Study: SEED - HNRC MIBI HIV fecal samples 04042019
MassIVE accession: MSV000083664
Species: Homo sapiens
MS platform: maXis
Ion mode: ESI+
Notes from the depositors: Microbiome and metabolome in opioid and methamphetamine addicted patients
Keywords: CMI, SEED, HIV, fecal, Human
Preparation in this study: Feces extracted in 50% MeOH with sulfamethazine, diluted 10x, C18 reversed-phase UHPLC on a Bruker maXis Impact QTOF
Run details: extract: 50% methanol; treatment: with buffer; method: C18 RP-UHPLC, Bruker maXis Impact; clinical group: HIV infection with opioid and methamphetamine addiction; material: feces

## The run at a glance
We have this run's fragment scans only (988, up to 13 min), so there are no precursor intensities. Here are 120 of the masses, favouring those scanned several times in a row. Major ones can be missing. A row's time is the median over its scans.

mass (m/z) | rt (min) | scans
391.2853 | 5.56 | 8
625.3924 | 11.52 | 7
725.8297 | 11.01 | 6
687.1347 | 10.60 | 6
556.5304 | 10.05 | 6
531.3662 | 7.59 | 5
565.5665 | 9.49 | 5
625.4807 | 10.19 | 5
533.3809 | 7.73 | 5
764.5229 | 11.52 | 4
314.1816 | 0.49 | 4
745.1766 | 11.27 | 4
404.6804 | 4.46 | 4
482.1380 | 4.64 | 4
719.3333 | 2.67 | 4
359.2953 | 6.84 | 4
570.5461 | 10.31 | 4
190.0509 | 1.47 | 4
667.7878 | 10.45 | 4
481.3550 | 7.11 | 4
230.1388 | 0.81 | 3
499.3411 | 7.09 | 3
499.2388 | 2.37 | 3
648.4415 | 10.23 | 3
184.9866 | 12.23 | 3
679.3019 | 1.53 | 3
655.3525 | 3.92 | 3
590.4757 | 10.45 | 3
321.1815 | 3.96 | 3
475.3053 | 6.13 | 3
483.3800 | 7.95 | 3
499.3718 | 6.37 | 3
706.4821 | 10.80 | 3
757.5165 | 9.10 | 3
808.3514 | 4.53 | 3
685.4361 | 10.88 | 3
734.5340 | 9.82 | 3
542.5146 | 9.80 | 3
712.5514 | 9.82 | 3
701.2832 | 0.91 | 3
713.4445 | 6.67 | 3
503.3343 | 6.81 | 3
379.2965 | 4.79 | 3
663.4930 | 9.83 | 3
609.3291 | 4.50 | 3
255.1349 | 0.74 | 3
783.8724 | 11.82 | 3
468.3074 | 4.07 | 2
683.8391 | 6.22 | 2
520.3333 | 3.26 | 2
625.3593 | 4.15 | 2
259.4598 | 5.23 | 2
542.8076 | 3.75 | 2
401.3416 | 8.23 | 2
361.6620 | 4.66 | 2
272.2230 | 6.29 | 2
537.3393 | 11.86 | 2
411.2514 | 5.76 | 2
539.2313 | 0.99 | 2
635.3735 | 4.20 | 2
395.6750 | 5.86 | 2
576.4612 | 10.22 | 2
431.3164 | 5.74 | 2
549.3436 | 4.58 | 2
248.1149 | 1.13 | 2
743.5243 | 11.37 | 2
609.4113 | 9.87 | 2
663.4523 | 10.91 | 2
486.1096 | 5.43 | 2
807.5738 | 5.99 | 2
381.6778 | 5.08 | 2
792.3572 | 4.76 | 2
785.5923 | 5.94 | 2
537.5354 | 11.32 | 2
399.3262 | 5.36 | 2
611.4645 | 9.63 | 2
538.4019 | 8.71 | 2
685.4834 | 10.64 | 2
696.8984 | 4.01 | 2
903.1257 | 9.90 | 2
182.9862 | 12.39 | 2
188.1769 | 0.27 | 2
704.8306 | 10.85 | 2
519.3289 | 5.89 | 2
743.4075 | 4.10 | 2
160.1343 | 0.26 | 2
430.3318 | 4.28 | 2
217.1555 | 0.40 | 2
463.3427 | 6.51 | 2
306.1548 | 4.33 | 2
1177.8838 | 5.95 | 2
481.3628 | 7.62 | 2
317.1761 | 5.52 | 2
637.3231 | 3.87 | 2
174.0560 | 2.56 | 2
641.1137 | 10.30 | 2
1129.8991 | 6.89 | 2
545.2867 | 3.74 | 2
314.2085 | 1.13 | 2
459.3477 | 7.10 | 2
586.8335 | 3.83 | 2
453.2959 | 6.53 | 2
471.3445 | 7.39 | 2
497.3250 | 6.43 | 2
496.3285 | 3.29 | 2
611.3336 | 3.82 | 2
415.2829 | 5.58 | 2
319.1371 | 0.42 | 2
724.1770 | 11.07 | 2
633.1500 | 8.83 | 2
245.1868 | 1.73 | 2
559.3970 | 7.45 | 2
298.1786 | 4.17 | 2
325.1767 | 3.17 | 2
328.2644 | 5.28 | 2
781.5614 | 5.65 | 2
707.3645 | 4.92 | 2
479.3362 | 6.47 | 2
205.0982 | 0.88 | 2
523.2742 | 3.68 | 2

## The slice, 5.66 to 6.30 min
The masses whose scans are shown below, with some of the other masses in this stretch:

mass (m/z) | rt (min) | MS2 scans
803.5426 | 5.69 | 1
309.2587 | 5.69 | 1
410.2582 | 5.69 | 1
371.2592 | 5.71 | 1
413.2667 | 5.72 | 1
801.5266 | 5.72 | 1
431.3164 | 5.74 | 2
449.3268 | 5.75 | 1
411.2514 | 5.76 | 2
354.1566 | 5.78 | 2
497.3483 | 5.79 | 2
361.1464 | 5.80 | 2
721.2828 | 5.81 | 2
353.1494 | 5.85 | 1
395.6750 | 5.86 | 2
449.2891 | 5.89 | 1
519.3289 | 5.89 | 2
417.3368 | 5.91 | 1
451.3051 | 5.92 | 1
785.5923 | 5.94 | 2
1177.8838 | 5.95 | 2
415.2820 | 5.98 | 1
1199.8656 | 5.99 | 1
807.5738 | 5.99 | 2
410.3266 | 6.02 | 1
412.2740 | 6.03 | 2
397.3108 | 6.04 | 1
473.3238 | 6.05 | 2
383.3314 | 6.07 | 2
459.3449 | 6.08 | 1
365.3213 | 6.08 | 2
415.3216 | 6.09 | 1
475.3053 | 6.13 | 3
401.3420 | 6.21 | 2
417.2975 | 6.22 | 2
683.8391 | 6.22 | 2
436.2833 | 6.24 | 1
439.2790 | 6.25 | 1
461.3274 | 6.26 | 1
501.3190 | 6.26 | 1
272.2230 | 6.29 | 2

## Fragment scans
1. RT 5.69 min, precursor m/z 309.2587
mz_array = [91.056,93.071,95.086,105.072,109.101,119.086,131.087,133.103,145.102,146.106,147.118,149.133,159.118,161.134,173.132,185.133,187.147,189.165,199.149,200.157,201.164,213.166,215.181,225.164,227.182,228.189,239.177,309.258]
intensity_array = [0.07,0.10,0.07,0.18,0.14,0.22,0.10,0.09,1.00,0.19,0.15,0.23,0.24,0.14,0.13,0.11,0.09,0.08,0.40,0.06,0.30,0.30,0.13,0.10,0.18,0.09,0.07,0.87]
Best ion formula, uncertain: C23H33+. (p = 0.71).
Peak formulas, by exact mass:
  309.258 precursor
  227.182 C17H23+ (loss of C6H10)
  225.164 C17H21+ (loss of C6H12)
  215.181 C16H23+ (loss of C7H10)
  213.166 C16H21+ (loss of C7H12)
  201.164 C15H21+
  199.149 C15H19+
  189.165 C14H21+
  185.133 C14H17+
  173.132 C13H17+
  161.134 C12H17+
  159.118 C12H15+
  149.133 C11H17+
  147.118 C11H15+
  145.102 C11H13+
  133.103 C10H13+
  131.087 C10H11+
  119.086 C9H11+
  109.101 C8H13+
  105.072 C8H9+
  95.086 C7H11+
  93.071 C7H9+
  91.056 C7H7+

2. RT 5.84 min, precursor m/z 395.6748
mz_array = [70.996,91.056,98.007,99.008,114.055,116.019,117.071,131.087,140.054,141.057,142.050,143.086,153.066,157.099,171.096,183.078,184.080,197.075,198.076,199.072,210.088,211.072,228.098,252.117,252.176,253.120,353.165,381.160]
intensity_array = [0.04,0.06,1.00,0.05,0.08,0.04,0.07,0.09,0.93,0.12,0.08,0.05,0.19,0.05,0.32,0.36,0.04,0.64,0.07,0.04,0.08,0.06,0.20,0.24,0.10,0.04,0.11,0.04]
By mass alone: 117.071 C9H9+, 91.056 C7H7+.

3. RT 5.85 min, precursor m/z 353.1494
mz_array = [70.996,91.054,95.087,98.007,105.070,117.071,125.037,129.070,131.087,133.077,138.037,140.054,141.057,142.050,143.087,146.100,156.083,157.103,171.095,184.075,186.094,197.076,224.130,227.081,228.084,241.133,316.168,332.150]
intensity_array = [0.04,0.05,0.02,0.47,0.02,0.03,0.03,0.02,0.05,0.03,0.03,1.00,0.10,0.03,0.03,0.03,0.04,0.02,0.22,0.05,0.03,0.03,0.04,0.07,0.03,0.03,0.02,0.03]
Best ion formula, uncertain: C16H25N4OS2+. (p = 0.62).
Peak formulas, by exact mass:
  171.095 C8H15N2S+
  140.054 C7H10NS+
  131.087 C10H11+
  98.007 C4H4NS+
  91.054 C7H7+

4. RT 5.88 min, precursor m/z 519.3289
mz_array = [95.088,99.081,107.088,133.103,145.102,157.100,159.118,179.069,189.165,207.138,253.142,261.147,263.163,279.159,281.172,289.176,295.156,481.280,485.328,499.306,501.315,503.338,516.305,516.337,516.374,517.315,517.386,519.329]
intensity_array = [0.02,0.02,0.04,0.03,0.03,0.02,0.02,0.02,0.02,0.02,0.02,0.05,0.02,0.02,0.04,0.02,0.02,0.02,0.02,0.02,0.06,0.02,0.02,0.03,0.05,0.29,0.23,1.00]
By mass alone: 133.103 C10H13+, 107.088 C8H11+, 95.088 C7H11+.

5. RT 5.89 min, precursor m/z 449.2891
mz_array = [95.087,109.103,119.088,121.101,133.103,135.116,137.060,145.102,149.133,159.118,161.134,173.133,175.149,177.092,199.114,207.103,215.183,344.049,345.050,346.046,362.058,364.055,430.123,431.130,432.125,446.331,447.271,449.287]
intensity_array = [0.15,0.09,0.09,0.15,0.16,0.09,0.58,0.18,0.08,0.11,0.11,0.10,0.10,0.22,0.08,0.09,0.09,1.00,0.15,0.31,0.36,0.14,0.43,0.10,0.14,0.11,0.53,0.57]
By mass alone: 161.134 C12H17+, 133.103 C10H13+, 109.103 C8H13+, 95.087 C7H11+.

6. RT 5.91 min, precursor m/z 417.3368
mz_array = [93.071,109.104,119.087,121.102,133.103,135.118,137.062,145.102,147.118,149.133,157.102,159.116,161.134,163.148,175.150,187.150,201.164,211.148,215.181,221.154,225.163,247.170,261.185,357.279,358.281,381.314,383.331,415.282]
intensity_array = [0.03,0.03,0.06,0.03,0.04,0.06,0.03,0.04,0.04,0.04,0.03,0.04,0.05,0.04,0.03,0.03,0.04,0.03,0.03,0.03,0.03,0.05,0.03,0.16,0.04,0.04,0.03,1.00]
Best ion formula, uncertain: C27H45O3+. Some main peaks are unassigned, so the spectrum may be mixed.

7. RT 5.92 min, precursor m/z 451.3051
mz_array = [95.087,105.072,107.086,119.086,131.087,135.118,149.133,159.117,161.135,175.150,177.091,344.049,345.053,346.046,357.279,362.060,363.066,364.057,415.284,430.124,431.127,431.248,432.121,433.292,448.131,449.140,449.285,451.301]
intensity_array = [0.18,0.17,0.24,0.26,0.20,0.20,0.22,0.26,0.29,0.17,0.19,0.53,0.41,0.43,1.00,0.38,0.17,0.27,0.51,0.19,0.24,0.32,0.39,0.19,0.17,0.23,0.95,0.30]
Best ion formula, uncertain: C26H43O6+. A better scan would help confirm this.

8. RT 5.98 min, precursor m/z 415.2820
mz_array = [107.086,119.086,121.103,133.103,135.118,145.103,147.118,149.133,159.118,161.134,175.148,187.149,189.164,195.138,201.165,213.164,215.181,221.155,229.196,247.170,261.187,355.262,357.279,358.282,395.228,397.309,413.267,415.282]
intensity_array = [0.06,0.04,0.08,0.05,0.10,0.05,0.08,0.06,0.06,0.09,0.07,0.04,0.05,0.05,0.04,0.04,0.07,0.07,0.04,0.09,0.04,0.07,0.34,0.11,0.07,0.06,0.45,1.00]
Ion formula C24H40NaO4+; adduct and structure open. (p = 1.00). Class: Steroids and steroid derivatives.
Peak formulas, by exact mass:
  415.282 precursor
  355.262 C22H36NaO2+ (loss of C2H4O2)
  261.187 C17H25O2+
  215.181 C16H23+
  201.165 C15H21+
  187.149 C14H19+
  161.134 C12H17+
  159.118 C12H15+
  149.133 C11H17+
  147.118 C11H15+
  145.103 C11H13+
  135.118 C10H15+
  133.103 C10H13+
  121.103 C9H13+
  119.086 C9H11+
  107.086 C8H11+

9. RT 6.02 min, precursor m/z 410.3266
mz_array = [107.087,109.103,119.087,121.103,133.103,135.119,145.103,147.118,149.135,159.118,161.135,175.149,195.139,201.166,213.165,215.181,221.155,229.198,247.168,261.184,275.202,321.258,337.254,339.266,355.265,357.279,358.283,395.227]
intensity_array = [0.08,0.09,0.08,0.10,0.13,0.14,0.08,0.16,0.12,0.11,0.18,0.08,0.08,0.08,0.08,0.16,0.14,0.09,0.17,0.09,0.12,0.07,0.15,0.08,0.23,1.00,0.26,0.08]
Ion formula C24H44NO4+; adduct and structure open. (p = 0.98).
Peak formulas, by exact mass:
  357.279 C24H37O2+ (loss of 2 H2O + NH3)
  321.258 C24H33+
  221.155 C14H21O2+
  215.181 C16H23+
  213.165 C16H21+
  201.166 C15H21+
  195.139 C12H19O2+
  175.149 C13H19+
  161.135 C12H17+
  159.118 C12H15+
  149.135 C11H17+
  147.118 C11H15+
  145.103 C11H13+
  135.119 C10H15+
  133.103 C10H13+
  121.103 C9H13+
  119.087 C9H11+
  109.103 C8H13+
  107.087 C8H11+
Possible structures for C24H40O4 [M+NH4]+ (probability):
  Deoxycholic acid, CC(CCC(=O)O)C1CCC2C3CCC4CC(O)CCC4(C)C3CC(O)C12C: 10%
  Hyodeoxycholic acid, CC(CCC(=O)O)C1CCC2C3CC(O)C4CC(O)CCC4(C)C3CCC12C: 8%
  ChenoDeoxyCholic acid, CC(CCC(=O)O)C1CCC2C3C(O)CC4CC(O)CCC4(C)C3CCC12C: 4%
  none of these: 78%

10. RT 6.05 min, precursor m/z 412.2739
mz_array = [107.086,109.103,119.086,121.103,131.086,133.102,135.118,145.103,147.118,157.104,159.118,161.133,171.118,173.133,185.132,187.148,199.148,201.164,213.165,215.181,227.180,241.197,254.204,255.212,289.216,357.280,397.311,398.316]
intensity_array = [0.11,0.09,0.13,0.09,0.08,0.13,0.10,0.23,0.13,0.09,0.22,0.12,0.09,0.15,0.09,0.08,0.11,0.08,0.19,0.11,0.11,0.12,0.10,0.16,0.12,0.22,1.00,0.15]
By mass alone: 147.118 C11H15+, 145.103 C11H13+, 135.118 C10H15+, 121.103 C9H13+, 109.103 C8H13+, 107.086 C8H11+.

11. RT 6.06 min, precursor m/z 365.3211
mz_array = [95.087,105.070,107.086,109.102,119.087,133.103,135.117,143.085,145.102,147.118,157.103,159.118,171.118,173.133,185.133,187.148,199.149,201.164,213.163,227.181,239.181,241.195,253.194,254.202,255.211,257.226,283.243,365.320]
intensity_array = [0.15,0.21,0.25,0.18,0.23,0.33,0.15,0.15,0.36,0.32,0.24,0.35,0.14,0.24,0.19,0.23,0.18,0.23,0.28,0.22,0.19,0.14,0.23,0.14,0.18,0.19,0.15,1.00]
Ion formula C27H41+; adduct and structure open. This ion alone may not settle the call. (p = 0.97).
Peak formulas, by exact mass:
  365.320 precursor
  283.243 C21H31+ (loss of C6H10)
  257.226 C19H29+
  255.211 C19H27+
  241.195 C18H25+
  239.181 C18H23+
  227.181 C17H23+
  213.163 C16H21+
  201.164 C15H21+
  199.149 C15H19+
  187.148 C14H19+
  185.133 C14H17+
  173.133 C13H17+
  171.118 C13H15+
  159.118 C12H15+
  157.103 C12H13+
  147.118 C11H15+
  145.102 C11H13+
  135.117 C10H15+
  133.103 C10H13+
  119.087 C9H11+
  109.102 C8H13+
  107.086 C8H11+
  105.070 C8H9+
  95.087 C7H11+

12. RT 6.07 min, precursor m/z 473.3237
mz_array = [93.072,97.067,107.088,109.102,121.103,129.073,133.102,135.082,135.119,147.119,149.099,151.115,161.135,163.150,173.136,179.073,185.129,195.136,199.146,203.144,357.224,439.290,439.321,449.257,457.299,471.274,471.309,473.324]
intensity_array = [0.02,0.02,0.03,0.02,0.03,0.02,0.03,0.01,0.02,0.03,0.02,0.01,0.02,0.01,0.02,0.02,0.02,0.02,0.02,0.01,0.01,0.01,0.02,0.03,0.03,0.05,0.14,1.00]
Best ion formula, uncertain: C27H46NaO5+. A better scan would help confirm this.

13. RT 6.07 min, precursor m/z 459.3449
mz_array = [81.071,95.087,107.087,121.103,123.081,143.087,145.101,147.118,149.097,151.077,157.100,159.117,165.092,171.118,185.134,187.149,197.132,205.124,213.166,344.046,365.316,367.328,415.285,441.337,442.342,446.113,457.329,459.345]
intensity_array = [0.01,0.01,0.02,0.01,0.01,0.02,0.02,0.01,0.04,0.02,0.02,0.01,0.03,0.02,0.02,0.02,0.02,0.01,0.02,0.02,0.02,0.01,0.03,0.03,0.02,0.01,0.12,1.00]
Best ion formula, uncertain: C29H47O4+. A better scan would help confirm this. (p = 0.75).
Peak formulas, by exact mass:
  459.345 precursor
  441.337 C29H45O3+ (loss of H2O)
  415.285 C26H39O4+ (loss of C3H8)
  213.166 C16H21+
  205.124 C13H17O2+
  197.132 C15H17+
  187.149 C14H19+
  185.134 C14H17+
  171.118 C13H15+
  165.092 C10H13O2+
  159.117 C12H15+
  151.077 C9H11O2+
  149.097 C10H13O+
  147.118 C11H15+
  145.101 C11H13+
  143.087 C11H11+
  123.081 C8H11O+
  121.103 C9H13+
  107.087 C8H11+
  95.087 C7H11+
  81.071 C6H9+

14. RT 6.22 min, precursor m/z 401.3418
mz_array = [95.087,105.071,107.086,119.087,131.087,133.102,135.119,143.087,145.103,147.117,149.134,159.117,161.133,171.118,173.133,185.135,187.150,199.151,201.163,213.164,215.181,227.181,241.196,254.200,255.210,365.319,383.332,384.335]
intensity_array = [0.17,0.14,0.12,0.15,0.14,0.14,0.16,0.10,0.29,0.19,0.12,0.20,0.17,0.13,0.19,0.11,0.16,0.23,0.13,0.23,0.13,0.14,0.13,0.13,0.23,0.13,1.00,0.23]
Ion formula C27H45O2+; adduct and structure open. (p = 1.00). Class: Steroids and steroid derivatives.
Peak formulas, by exact mass:
  383.332 C27H43O+ (loss of H2O)
  241.196 C18H25+
  227.181 C17H23+
  215.181 C16H23+
  213.164 C16H21+
  201.163 C15H21+
  199.151 C15H19+
  187.150 C14H19+
  185.135 C14H17+
  173.133 C13H17+
  171.118 C13H15+
  161.133 C12H17+
  159.117 C12H15+
  149.134 C11H17+
  147.117 C11H15+
  145.103 C11H13+
  143.087 C11H11+
  135.119 C10H15+
  133.102 C10H13+
  131.087 C10H11+
  119.087 C9H11+
  107.086 C8H11+
  105.071 C8H9+
  95.087 C7H11+

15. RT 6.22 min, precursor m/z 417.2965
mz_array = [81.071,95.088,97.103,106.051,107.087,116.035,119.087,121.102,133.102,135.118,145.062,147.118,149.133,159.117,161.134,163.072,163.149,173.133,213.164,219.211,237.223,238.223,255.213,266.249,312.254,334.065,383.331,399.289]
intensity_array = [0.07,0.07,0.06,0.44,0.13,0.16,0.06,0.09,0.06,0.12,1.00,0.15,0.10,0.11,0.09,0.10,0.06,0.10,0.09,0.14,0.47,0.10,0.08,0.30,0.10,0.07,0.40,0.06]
Ion C21H41N2O6+, likely [M+H]+ of C21H40N2O6; structure open. (p = 0.85).
Peak formulas, by exact mass:
  399.289 C21H39N2O5+ (loss of H2O)
  312.254 C18H34NO3+
  266.249 C17H32NO+
  255.213 C19H27+
  237.223 C16H29O+
  219.211 C16H27+
  213.164 C16H21+
  173.133 C13H17+
  163.149 C12H19+
  163.072 C5H11N2O4+
  161.134 C12H17+
  159.117 C12H15+
  149.133 C11H17+
  147.118 C11H15+
  145.062 C5H9N2O3+
  135.118 C10H15+
  133.102 C10H13+
  121.102 C9H13+
  119.087 C9H11+
  116.035 C4H6NO3+
  107.087 C8H11+
  106.051 C3H8NO3+
  97.103 C7H13+
  95.088 C7H11+
  81.071 C6H9+
Possible structures for C21H40N2O6 [M+H]+ (probability):
  CCCCCCCCCCCCCC(O)CC(=O)NCC(=O)NC(CO)C(=O)O (in silico): 17%
  CC(C)CCCCCCCCCCC(O)CC(=O)NCC(=O)NC(CO)C(=O)O (in silico): 5%
  none of these: 78%

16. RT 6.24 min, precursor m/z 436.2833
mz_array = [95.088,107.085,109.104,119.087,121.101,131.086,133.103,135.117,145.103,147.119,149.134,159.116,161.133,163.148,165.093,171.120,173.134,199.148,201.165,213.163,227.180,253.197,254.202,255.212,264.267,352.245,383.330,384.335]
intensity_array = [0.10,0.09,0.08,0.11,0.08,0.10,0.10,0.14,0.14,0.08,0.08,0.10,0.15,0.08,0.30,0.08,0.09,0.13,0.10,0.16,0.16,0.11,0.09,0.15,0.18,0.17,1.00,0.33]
Best ion formula, uncertain: C23H43KNO4+. This ion alone may not settle the call.

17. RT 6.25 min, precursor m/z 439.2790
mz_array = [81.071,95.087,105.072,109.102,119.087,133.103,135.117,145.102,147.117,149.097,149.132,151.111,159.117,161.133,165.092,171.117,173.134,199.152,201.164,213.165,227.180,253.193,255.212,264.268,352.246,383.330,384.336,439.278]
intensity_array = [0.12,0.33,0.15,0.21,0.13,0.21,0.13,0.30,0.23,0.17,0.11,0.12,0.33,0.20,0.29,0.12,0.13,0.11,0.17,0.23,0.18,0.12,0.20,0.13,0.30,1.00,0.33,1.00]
Appears at about the same time as scan 15, and the two masses fit one molecule, C21H40N2O6, as [M+H]+ there and [M+Na]+ here. That would make the ion C21H40N2NaO6+.
Peak formulas, by exact mass:
  439.278 precursor
  352.246 C18H35NNaO4+ (loss of C3H5NO2)
  253.193 C14H25N2O2+
  213.165 C16H21+
  173.134 C13H17+
  165.092 C10H13O2+
  161.133 C12H17+
  159.117 C12H15+
  151.111 C8H16NaO+
  149.097 C10H13O+
  147.117 C11H15+
  145.102 C11H13+
  135.117 C10H15+
  133.103 C10H13+
  119.087 C9H11+
  109.102 C8H13+
  105.072 C8H9+
  95.087 C7H11+
  81.071 C6H9+

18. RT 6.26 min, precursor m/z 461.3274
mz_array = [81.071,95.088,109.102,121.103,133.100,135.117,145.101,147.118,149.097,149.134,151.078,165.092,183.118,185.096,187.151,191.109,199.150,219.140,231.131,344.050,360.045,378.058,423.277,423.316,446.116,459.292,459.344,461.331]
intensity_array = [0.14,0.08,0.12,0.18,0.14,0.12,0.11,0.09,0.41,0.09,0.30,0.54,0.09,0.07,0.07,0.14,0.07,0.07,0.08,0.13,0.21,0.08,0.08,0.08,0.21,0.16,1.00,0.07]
By mass alone: 149.134 C11H17+, 121.103 C9H13+, 95.088 C7H11+, 81.071 C6H9+.

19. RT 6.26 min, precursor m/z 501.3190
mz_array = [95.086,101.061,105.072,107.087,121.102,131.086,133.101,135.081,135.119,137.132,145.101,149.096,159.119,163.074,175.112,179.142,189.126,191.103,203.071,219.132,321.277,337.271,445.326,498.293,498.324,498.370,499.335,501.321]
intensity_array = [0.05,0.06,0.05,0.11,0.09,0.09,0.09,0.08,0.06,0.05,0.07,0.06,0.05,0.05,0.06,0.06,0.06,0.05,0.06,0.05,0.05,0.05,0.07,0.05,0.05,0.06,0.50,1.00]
Best ion formula, uncertain: C28H46NaO6+. This ion alone may not settle the call. (p = 0.50).
Peak formulas, by exact mass:
  501.321 precursor
  337.271 C19H38NaO3+
  321.277 C19H38NaO2+
  189.126 C11H18NaO+
  179.142 C10H20NaO+
  175.112 C12H15O+
  163.074 C8H12NaO2+
  159.119 C12H15+
  135.119 C10H15+
  135.081 C9H11O+
  131.086 C10H11+
  121.102 C9H13+
  107.087 C8H11+
  105.072 C8H9+
  101.061 C5H9O2+
  95.086 C7H11+

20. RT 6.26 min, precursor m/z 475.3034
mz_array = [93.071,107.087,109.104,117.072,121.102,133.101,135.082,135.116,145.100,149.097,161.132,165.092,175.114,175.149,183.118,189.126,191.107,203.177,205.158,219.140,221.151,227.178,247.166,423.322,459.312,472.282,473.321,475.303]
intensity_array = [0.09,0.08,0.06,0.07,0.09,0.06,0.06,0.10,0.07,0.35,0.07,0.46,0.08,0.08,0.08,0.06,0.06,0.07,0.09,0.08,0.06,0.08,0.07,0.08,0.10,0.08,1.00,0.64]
By mass alone: 107.087 C8H11+, 93.071 C7H9+.

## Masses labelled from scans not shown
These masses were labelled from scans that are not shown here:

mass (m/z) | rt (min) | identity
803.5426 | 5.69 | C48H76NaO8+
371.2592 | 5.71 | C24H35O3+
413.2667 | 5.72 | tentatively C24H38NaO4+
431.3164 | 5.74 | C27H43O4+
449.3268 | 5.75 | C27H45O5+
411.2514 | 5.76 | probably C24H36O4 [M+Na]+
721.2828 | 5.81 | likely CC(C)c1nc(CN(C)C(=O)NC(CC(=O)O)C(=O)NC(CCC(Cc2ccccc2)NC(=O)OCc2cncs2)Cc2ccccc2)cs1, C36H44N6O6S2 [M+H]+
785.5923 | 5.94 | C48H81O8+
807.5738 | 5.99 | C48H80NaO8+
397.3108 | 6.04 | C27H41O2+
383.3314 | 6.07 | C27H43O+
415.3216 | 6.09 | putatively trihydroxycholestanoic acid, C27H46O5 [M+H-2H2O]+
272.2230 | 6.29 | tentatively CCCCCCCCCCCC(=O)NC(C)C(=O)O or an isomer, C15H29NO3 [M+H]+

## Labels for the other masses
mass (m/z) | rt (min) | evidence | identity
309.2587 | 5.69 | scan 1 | tentatively C23H33+
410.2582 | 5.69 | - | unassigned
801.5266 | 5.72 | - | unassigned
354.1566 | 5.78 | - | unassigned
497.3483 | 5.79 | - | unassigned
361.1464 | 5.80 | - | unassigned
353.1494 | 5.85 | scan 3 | tentatively C16H25N4OS2+
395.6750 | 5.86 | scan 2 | unassigned
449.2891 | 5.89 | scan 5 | unassigned
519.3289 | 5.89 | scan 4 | unassigned
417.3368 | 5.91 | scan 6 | tentatively C27H45O3+ (the spectrum may be mixed)
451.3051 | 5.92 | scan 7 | tentatively C26H43O6+
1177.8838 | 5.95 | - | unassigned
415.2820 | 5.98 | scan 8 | C24H40NaO4+
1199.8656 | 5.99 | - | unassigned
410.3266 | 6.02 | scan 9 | C24H44NO4+
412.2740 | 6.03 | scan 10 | unassigned
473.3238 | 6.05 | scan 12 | tentatively C27H46NaO5+
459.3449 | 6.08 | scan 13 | tentatively C29H47O4+
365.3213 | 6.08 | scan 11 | probably C27H41+
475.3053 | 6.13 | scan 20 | unassigned
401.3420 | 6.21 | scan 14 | C27H45O2+
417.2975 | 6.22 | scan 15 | probably C21H40N2O6 [M+H]+
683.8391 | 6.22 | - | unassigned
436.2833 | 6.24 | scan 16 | tentatively C23H43KNO4+
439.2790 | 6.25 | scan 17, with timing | probably [M+Na]+ of the molecule that gives 417.2975 (C21H40N2O6)
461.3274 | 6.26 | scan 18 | unassigned
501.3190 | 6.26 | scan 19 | tentatively C28H46NaO6+

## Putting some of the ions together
- At 6.22 min, 2 masses probably come from one molecule, C21H40N2O6: 417.2975 [M+H]+ and 439.2790 [M+Na]+.